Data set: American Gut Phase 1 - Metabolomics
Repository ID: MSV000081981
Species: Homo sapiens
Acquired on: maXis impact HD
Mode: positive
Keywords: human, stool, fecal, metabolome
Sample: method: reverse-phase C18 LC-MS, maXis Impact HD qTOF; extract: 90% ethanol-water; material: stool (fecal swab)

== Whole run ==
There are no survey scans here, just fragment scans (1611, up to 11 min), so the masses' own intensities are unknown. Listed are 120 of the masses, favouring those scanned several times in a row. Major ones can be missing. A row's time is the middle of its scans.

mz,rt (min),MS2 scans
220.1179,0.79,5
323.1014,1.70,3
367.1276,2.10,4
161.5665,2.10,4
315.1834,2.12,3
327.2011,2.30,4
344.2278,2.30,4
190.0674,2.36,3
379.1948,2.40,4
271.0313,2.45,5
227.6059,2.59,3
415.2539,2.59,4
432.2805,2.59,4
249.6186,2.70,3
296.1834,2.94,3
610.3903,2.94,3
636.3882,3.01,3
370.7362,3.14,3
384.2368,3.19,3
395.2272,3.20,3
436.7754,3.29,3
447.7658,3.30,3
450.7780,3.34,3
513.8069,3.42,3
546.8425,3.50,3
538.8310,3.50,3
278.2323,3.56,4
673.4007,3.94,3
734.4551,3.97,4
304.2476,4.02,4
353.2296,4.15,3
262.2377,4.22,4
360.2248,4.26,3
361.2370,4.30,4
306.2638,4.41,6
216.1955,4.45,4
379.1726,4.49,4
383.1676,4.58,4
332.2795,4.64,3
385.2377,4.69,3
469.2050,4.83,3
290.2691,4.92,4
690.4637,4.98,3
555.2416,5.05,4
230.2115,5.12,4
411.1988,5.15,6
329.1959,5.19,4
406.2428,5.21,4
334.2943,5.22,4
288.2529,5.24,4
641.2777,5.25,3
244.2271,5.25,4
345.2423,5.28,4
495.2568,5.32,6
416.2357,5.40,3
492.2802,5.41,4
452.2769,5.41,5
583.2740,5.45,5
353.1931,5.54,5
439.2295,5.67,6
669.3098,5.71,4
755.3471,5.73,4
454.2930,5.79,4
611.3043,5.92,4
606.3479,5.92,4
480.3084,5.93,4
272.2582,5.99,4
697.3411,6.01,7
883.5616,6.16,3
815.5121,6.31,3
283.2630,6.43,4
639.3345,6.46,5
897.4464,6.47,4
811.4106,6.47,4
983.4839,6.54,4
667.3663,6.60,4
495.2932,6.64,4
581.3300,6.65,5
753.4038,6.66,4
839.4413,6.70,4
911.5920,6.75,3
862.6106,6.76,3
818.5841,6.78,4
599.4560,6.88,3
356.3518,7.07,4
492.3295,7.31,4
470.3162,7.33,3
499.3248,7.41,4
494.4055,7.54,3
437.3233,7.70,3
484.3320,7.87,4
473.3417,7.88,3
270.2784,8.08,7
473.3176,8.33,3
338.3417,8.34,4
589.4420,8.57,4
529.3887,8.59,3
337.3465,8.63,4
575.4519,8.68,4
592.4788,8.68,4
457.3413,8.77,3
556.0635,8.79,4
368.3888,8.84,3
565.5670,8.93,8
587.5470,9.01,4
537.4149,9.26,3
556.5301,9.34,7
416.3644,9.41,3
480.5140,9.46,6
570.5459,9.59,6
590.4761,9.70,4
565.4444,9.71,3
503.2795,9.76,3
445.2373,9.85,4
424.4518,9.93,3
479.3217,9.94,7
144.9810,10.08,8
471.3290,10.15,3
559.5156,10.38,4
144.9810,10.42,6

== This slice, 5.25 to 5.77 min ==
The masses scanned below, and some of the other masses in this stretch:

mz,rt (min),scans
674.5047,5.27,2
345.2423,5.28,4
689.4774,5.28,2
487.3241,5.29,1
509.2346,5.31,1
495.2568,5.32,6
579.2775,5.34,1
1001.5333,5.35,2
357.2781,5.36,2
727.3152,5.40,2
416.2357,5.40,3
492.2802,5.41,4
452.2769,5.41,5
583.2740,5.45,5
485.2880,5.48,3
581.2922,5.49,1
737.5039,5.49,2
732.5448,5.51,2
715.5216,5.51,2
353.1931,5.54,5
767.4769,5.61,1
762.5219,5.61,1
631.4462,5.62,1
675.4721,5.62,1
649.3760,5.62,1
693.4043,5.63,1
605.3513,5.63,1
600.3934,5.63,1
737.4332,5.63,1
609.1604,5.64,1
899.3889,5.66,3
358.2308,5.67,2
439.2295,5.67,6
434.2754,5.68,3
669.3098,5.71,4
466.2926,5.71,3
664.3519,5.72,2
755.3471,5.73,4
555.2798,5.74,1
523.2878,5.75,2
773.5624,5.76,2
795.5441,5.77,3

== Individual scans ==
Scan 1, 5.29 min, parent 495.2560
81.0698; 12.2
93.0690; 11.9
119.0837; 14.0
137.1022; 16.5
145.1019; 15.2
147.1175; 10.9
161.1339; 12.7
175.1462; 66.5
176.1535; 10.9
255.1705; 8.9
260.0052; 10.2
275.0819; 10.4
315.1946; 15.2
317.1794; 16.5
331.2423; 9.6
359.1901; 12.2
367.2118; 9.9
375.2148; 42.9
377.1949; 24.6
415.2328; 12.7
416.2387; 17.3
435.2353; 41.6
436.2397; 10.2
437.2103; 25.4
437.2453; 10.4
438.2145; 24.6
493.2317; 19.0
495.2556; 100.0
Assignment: Best ion formula, uncertain: C24H40NaO9+. Confidence 0.52.
Peaks:
  81.0698 = C6H9+
  93.0690 = C7H9+
  147.1175 = C11H15+
  255.1705 = C16H24NaO+
  367.2118 = C20H31O6+
  415.2328 = C21H35O8+ (loss of C3H5NaO)
  435.2353 = C22H36NaO7+ (loss of C2H4O2)
  495.2556 = C24H40NaO9+ (precursor)

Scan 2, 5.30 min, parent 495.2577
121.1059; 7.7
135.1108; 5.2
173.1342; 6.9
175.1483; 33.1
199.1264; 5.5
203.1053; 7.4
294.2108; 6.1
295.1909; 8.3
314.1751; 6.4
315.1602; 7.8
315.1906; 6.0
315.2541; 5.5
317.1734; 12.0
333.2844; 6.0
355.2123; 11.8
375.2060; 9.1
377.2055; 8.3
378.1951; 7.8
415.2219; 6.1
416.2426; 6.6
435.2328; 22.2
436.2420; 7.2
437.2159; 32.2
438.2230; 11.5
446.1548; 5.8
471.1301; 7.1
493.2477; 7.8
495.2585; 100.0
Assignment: Best ion formula, uncertain: C24H40NaO9+. This scan alone may not settle the call.

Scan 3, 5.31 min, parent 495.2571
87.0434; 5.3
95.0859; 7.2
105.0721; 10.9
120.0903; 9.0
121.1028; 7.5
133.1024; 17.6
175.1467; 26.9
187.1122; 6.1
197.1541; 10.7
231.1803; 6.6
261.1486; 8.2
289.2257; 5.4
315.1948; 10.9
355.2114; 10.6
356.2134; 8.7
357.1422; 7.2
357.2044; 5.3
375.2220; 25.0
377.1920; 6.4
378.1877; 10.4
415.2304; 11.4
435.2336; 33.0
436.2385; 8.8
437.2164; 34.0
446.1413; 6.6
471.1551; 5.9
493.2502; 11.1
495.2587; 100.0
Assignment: Best ion formula, uncertain: C24H40NaO9+. This scan alone may not settle the call.

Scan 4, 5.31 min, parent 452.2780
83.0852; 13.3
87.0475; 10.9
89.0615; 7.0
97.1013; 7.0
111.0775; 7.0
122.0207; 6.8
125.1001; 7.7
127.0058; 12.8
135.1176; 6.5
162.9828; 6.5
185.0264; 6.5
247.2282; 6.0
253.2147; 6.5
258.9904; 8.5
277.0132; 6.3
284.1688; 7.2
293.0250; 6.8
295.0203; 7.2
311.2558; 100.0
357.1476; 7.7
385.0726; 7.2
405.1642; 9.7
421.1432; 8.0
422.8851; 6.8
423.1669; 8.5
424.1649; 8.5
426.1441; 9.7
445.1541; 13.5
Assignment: Lipid: LPE 16:1 (C21H42NO7P, [M+H]+).
Peaks:
  83.0852 = C6H11+
  97.1013 = C7H13+
  253.2147 = C16H29O2+
  311.2558 = C19H35O3+

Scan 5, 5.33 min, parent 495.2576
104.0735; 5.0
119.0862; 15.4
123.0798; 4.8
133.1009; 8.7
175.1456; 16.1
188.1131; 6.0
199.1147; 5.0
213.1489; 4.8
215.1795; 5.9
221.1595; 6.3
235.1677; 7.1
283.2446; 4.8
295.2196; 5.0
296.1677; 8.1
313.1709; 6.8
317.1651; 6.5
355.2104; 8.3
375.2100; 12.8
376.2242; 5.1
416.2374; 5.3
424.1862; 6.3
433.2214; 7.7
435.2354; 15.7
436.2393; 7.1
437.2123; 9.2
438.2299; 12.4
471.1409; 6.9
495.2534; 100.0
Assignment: Best ion formula, uncertain: C24H40NaO9+. This scan alone may not settle the call.

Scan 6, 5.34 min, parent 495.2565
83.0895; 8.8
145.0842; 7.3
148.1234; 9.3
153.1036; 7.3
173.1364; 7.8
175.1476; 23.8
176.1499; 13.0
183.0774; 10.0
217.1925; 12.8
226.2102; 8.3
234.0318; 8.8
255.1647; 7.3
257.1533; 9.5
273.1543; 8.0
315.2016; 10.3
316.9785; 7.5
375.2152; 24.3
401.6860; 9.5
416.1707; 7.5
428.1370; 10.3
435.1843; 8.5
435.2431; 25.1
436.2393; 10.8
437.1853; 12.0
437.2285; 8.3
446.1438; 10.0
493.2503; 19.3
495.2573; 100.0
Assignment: Best ion formula, uncertain: C24H40NaO9+. This scan alone may not settle the call.

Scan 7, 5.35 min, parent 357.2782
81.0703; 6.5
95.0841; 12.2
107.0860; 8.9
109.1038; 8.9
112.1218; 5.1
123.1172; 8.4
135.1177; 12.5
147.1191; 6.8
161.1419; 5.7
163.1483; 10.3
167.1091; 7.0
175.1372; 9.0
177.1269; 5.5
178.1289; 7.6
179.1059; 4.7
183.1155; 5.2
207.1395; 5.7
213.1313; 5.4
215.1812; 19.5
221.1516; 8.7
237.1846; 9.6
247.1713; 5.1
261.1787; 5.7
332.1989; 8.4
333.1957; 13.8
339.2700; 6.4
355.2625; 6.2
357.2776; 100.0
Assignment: Fragments with one fitting formula: 163.1483 C12H19+, 123.1172 C9H15+, 107.0860 C8H11+, 81.0703 C6H9+.

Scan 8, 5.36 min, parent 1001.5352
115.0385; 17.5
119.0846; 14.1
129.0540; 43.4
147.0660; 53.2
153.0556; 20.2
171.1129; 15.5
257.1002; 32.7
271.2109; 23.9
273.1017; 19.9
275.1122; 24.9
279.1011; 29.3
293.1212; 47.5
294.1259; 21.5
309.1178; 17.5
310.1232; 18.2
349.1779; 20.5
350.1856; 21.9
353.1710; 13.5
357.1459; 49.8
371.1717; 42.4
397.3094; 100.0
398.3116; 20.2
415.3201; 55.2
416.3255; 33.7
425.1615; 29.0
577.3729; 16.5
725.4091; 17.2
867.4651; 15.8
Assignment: Likely formula C50H80O20 ([M+H]+, ion C50H81O20+). Confidence 0.75.
Peaks:
  115.0385 = C5H7O3+
  119.0846 = C9H11+
  129.0540 = C6H9O3+
  257.1002 = C12H17O6+
  275.1122 = C12H19O7+
  279.1011 = C18H15O3+
  293.1212 = C12H21O8+
  309.1178 = C12H21O9+
  349.1779 = C23H25O3+
  350.1856 = C23H26O3+•
  357.1459 = C24H21O3+
  397.3094 = C27H41O2+
  415.3201 = C27H43O3+
  416.3255 = C27H44O3+•
  577.3729 = C33H53O8+
  725.4091 = C38H61O13+

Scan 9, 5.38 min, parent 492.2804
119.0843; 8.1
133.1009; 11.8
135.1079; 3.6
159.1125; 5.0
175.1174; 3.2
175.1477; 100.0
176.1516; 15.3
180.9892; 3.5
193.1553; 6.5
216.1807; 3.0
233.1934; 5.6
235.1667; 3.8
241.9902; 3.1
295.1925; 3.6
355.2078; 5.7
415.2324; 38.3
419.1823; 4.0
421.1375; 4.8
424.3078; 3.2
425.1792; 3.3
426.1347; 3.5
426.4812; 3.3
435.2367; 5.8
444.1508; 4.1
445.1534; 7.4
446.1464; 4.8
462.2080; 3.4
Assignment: Likely formula C23H38O10 ([M+NH4]+, ion C23H42NO10+). This scan alone may not settle the call. Confidence 0.87.
Peaks:
  133.1009 = C10H13+
  175.1477 = C13H19+
  415.2324 = C21H35O8+ (loss of C2H7NO2)

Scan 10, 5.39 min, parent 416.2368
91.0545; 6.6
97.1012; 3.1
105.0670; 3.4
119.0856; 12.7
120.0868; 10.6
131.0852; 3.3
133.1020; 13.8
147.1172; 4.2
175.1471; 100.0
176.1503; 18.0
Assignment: [M+H]+ of C23H33N3O2S; best candidate, uncertain: Cc1cc(C(C)(C)C)cc(C)c1CN1CCN(c2ccc(S(N)(=O)=O)cc2)CC1. Confidence 0.50.
Chance of each structure for C23H33N3O2S [M+H]+:
  50% Cc1cc(C(C)(C)C)cc(C)c1CN1CCN(c2ccc(S(N)(=O)=O)cc2)CC1
  50% none of these
Peaks:
  91.0545 = C7H7+
  119.0856 = C9H11+
  147.1172 = C11H15+
  175.1471 = C13H19+

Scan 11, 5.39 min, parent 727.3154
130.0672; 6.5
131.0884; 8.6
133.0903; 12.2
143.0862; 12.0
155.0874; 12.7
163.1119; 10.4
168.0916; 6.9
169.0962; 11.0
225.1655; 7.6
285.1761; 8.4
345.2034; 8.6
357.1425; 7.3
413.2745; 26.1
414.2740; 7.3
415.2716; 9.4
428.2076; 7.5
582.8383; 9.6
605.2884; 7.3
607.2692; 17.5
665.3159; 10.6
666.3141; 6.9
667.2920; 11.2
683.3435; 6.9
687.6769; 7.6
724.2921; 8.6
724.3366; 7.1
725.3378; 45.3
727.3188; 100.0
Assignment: Precursor loses C2H4O2 to 667.2920. Fragments with one fitting formula: 163.1119 C11H15O+, 143.0862 C11H11+.

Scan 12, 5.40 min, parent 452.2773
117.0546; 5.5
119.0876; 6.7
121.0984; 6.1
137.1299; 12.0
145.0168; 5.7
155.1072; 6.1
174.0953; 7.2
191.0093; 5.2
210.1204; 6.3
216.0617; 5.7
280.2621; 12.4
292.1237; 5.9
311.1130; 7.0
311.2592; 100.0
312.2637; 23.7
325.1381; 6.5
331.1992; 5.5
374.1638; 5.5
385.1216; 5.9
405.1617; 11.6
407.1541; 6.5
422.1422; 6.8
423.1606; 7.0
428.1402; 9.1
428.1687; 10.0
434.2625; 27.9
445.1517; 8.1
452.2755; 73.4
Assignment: lysophosphatidylethanolamine; LPE 16:1; C21H42NO7P; [M+H]+. The chain is known only by its carbons and double bonds.
Peaks:
  117.0546 = C5H9O3+
  155.1072 = C9H15O2+
  191.0093 = C6H8O5P+
  216.0617 = C5H15NO6P+
  280.2621 = C18H34NO+
  311.2592 = C19H35O3+
  452.2755 = C21H43NO7P+ (precursor)

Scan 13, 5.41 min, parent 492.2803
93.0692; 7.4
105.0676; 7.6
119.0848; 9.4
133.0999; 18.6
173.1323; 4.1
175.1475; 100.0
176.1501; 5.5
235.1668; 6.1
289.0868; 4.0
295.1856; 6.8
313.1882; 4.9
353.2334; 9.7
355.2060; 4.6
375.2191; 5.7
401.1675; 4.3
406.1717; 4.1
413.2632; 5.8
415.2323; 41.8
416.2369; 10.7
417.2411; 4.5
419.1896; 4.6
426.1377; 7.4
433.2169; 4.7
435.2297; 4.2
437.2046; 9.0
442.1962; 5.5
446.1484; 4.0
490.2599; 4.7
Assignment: Likely formula C23H38O10 ([M+NH4]+, ion C23H42NO10+). Confidence 0.81. Class: Carboxylic acids and derivatives.
Chance of each structure for C23H38O10 [M+NH4]+:
  9% (4,6,7,9-tetraacetyloxy-5-propyldecan-2-yl) acetate, CCCC(C(CC(C)OC(C)=O)OC(C)=O)C(OC(C)=O)C(CC(C)OC(C)=O)OC(C)=O
  5% CCCC(CC(CC(CC(CC(C)OC(C)=O)OC(C)=O)OC(C)=O)OC(C)=O)OC(C)=O (in silico)
  86% none of these
Peaks:
  93.0692 = C7H9+
  119.0848 = C9H11+
  133.0999 = C10H13+
  173.1323 = C13H17+
  175.1475 = C13H19+
  353.2334 = C20H33O5+
  406.1717 = C17H28NO10+ (loss of C6H14)
  415.2323 = C21H35O8+ (loss of C2H7NO2)
  419.1896 = C19H31O10+ (loss of C4H11N)

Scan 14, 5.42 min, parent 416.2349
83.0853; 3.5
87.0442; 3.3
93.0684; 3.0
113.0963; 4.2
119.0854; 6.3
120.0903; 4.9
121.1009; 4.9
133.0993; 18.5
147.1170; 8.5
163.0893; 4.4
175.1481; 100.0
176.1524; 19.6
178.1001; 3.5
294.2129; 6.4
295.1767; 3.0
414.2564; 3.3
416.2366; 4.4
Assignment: [M+H]+ of C23H33N3O2S; best candidate, uncertain: Cc1cc(C(C)(C)C)cc(C)c1CN1CCN(c2ccc(S(N)(=O)=O)cc2)CC1. Confidence 0.50.
Chance of each structure for C23H33N3O2S [M+H]+:
  50% Cc1cc(C(C)(C)C)cc(C)c1CN1CCN(c2ccc(S(N)(=O)=O)cc2)CC1
  50% none of these
Peaks:
  113.0963 = C7H13O+
  119.0854 = C9H11+
  121.1009 = C9H13+
  147.1170 = C11H15+
  163.0893 = C6H15N2OS+
  175.1481 = C13H19+
  416.2366 = C23H34N3O2S+ (precursor)

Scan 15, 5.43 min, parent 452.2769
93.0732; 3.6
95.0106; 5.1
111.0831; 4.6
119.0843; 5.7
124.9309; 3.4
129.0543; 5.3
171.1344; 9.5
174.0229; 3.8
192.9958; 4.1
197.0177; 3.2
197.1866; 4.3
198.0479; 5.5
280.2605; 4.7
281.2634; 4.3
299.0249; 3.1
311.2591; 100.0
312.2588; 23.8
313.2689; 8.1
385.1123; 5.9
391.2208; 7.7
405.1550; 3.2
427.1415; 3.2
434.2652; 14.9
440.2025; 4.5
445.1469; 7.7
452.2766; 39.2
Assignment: Level 3: LPE 16:1 | C21H42NO7P | [M+H]+.
Peaks:
  119.0843 = C9H11+
  129.0543 = C6H9O3+
  311.2591 = C19H35O3+
  434.2652 = C21H41NO6P+ (loss of H2O)
  452.2766 = C21H43NO7P+ (precursor)

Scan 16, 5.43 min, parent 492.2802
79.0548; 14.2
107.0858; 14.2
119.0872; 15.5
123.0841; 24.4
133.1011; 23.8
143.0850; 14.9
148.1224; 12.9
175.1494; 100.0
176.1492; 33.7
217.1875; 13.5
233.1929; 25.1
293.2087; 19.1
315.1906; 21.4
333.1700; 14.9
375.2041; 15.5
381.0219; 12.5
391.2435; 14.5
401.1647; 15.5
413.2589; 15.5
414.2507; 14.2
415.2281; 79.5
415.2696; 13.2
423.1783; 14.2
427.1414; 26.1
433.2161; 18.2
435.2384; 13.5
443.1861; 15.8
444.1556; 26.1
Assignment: Best ion formula, uncertain: C23H42NO10+. This scan alone may not settle the call. Much of the strong signal is not assigned to this ion.

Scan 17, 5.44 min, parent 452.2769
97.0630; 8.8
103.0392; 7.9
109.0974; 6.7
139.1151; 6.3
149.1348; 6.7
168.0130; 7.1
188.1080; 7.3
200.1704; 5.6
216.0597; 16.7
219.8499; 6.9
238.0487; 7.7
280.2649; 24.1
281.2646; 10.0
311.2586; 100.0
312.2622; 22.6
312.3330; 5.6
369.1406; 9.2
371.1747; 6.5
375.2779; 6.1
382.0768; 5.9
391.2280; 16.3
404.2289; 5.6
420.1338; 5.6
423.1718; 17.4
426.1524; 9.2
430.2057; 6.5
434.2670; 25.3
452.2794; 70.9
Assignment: [M+H]+ of LPE 16:1, C21H42NO7P (rule-based lipid annotation).
Peaks:
  103.0392 = C4H7O3+
  311.2586 = C19H35O3+
  434.2670 = C21H41NO6P+ (loss of H2O)
  452.2794 = C21H43NO7P+ (precursor)

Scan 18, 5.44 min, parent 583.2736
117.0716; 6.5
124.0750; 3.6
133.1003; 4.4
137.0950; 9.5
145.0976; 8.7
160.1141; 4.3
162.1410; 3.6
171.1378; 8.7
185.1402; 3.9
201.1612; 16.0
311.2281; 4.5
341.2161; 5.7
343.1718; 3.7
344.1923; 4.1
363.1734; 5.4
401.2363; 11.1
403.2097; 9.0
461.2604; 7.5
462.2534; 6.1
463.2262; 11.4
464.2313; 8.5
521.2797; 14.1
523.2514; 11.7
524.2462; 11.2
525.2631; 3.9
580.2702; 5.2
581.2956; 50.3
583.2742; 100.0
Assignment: Best ion formula, uncertain: C27H44NaO12+. This scan alone may not settle the call.

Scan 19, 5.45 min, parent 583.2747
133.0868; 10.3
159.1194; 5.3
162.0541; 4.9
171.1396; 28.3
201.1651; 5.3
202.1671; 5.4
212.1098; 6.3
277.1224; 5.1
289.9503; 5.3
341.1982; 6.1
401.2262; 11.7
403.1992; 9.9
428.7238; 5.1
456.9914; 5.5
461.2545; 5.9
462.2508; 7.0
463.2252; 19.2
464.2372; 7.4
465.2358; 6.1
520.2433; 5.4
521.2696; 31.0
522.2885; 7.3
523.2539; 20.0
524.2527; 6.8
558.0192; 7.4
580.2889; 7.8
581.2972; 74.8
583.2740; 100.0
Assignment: Best ion formula, uncertain: C27H44NaO12+. This scan alone may not settle the call.

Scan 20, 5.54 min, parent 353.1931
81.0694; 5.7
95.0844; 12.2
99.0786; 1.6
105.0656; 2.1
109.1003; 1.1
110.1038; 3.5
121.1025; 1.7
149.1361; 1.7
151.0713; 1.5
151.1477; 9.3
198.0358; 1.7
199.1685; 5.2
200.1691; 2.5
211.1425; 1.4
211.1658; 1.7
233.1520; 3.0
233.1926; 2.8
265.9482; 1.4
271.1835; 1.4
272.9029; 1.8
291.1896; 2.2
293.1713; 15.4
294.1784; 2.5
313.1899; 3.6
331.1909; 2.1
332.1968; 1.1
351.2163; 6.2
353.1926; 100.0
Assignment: Likely formula C17H30O6 ([M+Na]+, ion C17H30NaO6+). Confidence 0.94.
Chance of each structure for C17H30O6 [M+Na]+:
  11% (3,7-diacetyloxy-2,8-dimethylnonan-5-yl) acetate, CC(=O)OC(CC(OC(C)=O)C(C)C)CC(OC(C)=O)C(C)C
  11% 2,2-bis(acetyloxymethyl)nonyl acetate, CCCCCCCC(COC(C)=O)(COC(C)=O)COC(C)=O
  78% none of these
Peaks:
  81.0694 = C6H9+
  95.0844 = C7H11+
  109.1003 = C8H13+
  151.1477 = C11H19+
  199.1685 = C12H23O2+
  211.1658 = C11H24NaO2+
  293.1713 = C15H26NaO4+ (loss of C2H4O2)
  353.1926 = C17H30NaO6+ (precursor)

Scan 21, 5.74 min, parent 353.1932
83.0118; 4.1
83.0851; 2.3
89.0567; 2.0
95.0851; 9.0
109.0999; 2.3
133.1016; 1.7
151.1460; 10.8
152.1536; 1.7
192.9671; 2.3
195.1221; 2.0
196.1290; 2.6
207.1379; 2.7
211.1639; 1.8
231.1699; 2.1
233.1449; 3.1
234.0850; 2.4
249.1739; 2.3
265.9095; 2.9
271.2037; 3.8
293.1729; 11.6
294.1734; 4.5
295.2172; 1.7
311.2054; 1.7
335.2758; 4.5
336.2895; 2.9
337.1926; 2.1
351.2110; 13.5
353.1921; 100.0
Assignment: Best ion formula, uncertain: C17H30NaO6+.

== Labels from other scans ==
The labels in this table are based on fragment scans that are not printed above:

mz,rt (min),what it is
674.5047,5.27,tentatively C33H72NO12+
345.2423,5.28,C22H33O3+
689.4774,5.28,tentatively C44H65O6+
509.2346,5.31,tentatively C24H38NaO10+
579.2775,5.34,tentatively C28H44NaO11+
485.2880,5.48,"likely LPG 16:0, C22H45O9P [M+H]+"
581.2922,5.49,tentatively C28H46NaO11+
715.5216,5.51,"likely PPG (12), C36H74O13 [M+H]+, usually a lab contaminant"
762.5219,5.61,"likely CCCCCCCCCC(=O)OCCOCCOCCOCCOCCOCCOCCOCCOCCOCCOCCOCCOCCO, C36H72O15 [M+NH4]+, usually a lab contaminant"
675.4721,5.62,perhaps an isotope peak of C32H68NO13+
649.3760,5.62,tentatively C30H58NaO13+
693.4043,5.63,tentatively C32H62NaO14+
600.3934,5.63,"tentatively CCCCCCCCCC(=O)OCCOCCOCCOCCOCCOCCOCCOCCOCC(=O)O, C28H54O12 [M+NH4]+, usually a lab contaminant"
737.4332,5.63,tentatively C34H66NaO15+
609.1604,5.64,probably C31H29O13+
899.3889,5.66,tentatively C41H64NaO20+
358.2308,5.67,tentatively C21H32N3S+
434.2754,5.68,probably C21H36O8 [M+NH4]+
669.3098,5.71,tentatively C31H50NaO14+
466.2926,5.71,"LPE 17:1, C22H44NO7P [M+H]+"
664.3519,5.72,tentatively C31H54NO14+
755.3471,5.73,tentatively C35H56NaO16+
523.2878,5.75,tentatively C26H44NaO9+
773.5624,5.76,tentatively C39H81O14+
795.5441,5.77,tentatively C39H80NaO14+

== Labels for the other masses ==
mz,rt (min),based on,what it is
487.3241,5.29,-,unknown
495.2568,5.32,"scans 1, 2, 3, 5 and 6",tentatively C24H40NaO9+
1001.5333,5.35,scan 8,probably C50H80O20 [M+H]+
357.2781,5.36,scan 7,unknown
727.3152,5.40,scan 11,unknown
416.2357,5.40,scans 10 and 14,"tentatively Cc1cc(C(C)(C)C)cc(C)c1CN1CCN(c2ccc(S(N)(=O)=O)cc2)CC1, C23H33N3O2S [M+H]+"
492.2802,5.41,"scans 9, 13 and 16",probably C23H38O10 [M+NH4]+
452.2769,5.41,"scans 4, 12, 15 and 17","LPE 16:1, C21H42NO7P [M+H]+"
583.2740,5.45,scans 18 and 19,tentatively C27H44NaO12+
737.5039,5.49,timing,"probably [M+Na]+ of the molecule that gives 715.5216 (likely PPG (12)), usually a lab contaminant"
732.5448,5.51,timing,"probably [M+NH4]+ of the molecule that gives 715.5216 (likely PPG (12)), usually a lab contaminant"
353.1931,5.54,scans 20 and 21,probably C17H30O6 [M+Na]+
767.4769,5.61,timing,"probably [M+Na]+ of the molecule that gives 762.5219 (C36H72O15), usually a lab contaminant"
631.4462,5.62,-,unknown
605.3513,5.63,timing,"probably [M+Na]+ of the molecule that gives 600.3934 (C28H54O12), usually a lab contaminant"
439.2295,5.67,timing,probably [M+Na]+ of the molecule that gives 434.2754 (C21H36O8)
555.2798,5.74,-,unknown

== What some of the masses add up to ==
- At 5.51 min, 3 masses probably come from one molecule, likely PPG (12) (C36H74O13), usually a lab contaminant: 715.5216 [M+H]+, 737.5039 [M+Na]+ and 732.5448 [M+NH4]+.
- At 5.61 min, 2 masses probably come from one molecule, likely CCCCCCCCCC(=O)OCCOCCOCCOCCOCCOCCOCCOCCOCCOCCOCCOCCOCCO (C36H72O15), usually a lab contaminant: 762.5219 [M+NH4]+ and 767.4769 [M+Na]+.
- At 5.63 min, 2 masses probably come from one molecule, tentatively CCCCCCCCCC(=O)OCCOCCOCCOCCOCCOCCOCCOCCOCC(=O)O (C28H54O12), usually a lab contaminant: 600.3934 [M+NH4]+ and 605.3513 [M+Na]+.
- At 5.68 min, 2 masses probably come from one molecule, C21H36O8: 434.2754 [M+NH4]+ and 439.2295 [M+Na]+.